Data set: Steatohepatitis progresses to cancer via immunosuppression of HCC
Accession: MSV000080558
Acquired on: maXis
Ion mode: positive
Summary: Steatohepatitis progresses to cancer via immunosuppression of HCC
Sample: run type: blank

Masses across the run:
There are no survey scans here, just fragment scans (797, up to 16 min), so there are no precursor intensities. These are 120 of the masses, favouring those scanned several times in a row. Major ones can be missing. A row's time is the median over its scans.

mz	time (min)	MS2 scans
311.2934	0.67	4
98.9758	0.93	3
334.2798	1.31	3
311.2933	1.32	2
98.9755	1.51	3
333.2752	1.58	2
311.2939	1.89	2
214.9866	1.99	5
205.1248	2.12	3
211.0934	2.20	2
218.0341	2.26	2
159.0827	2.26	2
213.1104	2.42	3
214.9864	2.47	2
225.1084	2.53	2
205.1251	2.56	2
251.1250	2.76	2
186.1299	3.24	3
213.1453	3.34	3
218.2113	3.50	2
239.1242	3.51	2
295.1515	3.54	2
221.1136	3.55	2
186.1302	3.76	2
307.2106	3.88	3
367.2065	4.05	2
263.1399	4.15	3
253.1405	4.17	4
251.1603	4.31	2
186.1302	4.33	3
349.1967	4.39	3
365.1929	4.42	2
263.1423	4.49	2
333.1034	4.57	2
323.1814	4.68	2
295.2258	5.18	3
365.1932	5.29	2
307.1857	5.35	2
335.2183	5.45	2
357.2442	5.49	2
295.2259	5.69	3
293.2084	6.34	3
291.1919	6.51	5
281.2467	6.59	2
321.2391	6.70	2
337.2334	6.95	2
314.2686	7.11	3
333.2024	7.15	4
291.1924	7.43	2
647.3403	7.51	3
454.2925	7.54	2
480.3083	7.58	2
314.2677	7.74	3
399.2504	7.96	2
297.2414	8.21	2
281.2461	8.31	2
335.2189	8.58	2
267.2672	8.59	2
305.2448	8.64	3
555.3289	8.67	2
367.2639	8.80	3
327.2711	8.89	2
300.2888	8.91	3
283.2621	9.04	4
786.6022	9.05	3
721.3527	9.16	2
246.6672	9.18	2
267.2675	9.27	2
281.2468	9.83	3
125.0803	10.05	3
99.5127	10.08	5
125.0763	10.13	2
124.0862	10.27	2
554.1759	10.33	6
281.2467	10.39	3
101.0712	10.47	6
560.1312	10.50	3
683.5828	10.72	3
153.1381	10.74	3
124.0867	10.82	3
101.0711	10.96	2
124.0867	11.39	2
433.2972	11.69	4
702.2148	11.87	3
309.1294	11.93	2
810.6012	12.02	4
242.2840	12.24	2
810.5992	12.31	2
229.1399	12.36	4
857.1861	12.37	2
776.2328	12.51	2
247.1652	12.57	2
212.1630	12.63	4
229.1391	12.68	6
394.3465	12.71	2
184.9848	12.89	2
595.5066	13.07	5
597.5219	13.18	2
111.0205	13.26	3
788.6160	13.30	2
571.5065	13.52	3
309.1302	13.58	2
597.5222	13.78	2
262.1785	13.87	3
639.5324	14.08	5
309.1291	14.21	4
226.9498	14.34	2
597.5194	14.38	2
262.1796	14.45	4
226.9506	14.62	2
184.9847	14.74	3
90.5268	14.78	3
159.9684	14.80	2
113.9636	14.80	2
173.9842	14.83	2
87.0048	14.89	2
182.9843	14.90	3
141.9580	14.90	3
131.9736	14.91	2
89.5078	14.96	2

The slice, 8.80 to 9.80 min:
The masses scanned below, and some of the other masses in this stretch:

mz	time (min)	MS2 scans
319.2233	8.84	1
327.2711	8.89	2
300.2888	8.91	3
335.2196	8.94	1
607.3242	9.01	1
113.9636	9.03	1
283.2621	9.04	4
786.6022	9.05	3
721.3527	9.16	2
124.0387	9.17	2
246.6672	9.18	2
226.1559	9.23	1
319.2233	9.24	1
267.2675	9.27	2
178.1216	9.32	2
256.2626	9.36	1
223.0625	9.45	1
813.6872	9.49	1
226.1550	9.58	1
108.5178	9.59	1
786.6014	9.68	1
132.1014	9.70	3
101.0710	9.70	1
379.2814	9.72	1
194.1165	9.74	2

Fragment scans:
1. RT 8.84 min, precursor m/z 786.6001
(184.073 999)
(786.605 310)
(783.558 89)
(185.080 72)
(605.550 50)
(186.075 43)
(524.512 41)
Fragments are those of a phosphatidylcholine. Mass fits PC 36:2, C44H84NO8P, as [M+H]+.
Peaks:
184.073 = C5H15NO4P+
185.080 = C9H13O4+
605.550 = C39H73O4+
786.605 = C44H85NO8P+ (precursor)

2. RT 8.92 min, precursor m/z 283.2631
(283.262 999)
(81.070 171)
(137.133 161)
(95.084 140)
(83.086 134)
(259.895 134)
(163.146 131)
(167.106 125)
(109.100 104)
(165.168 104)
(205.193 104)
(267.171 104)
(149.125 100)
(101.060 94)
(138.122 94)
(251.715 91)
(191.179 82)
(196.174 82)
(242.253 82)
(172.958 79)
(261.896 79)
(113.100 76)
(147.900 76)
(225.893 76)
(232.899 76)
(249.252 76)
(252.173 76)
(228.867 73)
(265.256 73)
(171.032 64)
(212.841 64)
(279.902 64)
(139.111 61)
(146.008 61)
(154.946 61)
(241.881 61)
Ion formula C18H35O2+; adduct and structure open.

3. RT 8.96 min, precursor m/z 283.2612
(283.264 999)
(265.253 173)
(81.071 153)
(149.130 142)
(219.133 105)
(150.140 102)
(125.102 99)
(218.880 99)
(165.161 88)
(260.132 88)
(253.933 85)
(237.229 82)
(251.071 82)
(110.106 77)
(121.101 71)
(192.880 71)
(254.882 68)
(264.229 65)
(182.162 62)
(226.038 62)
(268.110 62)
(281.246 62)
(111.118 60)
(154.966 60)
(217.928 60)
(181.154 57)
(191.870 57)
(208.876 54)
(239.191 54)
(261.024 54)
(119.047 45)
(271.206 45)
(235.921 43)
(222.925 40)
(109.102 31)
Ion formula C18H35O2+; adduct and structure open. This scan alone may not settle the call.

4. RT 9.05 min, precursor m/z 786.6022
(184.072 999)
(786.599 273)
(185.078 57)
Fragments are those of a phosphatidylcholine. Mass fits PC 36:2, C44H84NO8P, as [M+H]+. Only the total of carbons and double bonds is known.
Peaks:
184.072 = C5H15NO4P+
786.599 = C44H85NO8P+ (precursor)

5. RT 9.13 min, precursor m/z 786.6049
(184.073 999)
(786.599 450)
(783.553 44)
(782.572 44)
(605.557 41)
Lipid: PC 36:2 (C44H84NO8P, [M+H]+).
Peaks:
184.073 = C5H15NO4P+
605.557 = C36H78O4P+
786.599 = C44H85NO8P+ (precursor)

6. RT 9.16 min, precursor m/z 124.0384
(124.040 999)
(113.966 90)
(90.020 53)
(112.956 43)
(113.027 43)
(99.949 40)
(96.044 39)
Ion formula probably C6H6NO2+. This scan alone may not settle the call.

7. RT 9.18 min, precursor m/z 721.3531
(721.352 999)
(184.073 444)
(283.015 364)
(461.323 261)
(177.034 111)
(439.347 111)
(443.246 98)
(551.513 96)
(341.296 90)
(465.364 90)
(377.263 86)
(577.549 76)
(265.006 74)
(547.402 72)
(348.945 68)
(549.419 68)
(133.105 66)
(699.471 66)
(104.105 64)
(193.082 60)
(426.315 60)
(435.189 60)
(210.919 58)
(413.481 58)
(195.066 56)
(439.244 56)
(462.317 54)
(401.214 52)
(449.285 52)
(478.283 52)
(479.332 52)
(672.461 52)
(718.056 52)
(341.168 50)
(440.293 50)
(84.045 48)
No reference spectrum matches. Formula: undetermined. Low-mass fragments fit 104.105 C5H14NO+, 84.045 C4H6NO+.

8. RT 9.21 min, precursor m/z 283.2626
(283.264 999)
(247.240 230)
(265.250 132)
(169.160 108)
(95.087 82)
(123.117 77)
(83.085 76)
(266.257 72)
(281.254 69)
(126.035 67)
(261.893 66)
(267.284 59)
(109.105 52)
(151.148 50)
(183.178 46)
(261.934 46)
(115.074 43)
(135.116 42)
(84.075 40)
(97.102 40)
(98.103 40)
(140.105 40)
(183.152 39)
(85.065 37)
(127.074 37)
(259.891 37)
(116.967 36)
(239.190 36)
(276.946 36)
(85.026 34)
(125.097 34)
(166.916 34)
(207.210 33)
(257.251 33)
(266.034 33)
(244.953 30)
Ion formula C18H35O2+; adduct and structure open.

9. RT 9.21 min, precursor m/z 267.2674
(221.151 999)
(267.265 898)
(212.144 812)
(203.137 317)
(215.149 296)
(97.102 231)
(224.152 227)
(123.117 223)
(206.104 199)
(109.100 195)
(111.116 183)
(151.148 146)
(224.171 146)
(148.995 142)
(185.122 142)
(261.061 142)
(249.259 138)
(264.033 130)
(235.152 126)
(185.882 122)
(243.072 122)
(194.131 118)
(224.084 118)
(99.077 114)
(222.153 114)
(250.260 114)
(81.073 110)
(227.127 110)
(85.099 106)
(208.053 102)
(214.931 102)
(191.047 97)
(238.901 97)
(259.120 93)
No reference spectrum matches. Formula: undetermined. Low-mass fragments fit 151.148 C11H19+, 123.117 C9H15+, 111.116 C8H15+, 97.102 C7H13+, 85.099 C6H13+.

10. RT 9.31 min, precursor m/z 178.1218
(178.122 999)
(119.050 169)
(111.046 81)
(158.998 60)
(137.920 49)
Ion formula probably C11H16NO+.

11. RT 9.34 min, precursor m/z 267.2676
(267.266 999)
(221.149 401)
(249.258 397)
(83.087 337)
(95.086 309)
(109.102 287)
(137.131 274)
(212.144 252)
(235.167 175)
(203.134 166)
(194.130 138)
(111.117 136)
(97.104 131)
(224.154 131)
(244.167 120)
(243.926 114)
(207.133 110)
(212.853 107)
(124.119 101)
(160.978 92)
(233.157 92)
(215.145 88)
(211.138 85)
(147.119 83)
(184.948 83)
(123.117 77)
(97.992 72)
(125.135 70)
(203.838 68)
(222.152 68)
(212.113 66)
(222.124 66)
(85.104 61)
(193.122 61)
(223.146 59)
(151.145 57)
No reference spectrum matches. Formula: undetermined. Mass differences fit H2O to 249.258. Low-mass fragments fit 111.117 C8H15+, 109.102 C8H13+, 95.086 C7H11+, 83.087 C6H11+.

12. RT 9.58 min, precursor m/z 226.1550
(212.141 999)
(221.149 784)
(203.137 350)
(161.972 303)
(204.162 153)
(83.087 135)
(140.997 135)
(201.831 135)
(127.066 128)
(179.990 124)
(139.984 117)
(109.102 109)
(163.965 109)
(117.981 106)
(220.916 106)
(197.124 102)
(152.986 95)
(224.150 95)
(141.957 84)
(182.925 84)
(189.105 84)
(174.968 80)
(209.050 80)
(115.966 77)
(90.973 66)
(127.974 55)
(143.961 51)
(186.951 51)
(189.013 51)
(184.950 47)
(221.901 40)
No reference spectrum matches. Formula: undetermined. Low-mass fragments fit 109.102 C8H13+, 83.087 C6H11+.

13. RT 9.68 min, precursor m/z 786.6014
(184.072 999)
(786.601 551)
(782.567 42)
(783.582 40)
PC 36:2, C44H84NO8P, [M+H]+; phosphatidylcholine by its class-specific fragments.
Peaks:
184.072 = C5H15NO4P+
786.601 = C44H85NO8P+ (precursor)

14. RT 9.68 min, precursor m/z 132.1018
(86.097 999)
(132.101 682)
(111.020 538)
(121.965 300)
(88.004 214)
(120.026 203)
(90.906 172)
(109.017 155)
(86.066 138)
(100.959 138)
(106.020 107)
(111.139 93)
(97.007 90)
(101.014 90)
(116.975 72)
Ion formula C6H14NO2+; adduct and structure open. This scan alone may not settle the call.

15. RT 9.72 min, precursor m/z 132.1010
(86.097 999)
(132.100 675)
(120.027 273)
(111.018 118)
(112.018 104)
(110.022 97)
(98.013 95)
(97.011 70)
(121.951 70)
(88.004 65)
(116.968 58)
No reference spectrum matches. Formula: undetermined. Mass differences fit CH2O2 to 86.097. Low-mass fragments fit 86.097 C5H12N+.

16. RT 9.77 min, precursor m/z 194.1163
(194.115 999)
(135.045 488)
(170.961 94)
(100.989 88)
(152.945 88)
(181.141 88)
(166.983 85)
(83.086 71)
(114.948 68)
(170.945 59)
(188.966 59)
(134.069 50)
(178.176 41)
Ion formula C11H16NO2+; adduct and structure open. This scan alone may not settle the call.

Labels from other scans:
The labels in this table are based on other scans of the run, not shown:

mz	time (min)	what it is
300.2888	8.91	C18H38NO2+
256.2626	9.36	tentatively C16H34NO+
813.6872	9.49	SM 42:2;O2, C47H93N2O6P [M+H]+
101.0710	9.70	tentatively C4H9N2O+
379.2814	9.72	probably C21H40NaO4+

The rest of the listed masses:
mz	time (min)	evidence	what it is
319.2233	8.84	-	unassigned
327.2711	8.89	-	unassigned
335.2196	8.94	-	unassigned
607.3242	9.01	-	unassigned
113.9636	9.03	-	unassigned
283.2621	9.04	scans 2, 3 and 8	probably C18H35O2+
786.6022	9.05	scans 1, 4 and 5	PC 36:2, C44H84NO8P [M+H]+
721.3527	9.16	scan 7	unassigned
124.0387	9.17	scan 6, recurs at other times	tentatively C6H6NO2+ (perhaps background, or a peak's tail)
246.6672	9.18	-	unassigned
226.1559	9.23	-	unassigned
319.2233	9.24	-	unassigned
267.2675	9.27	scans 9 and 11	unassigned
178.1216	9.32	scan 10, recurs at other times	tentatively C11H16NO+ (perhaps background, or a peak's tail)
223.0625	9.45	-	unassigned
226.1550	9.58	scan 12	unassigned
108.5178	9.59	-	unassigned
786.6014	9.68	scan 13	PC 36:2, C44H84NO8P [M+H]+
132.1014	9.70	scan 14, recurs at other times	probably C6H14NO2+ (perhaps background, or a peak's tail)
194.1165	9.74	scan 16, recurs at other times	probably C11H16NO2+ (perhaps background, or a peak's tail)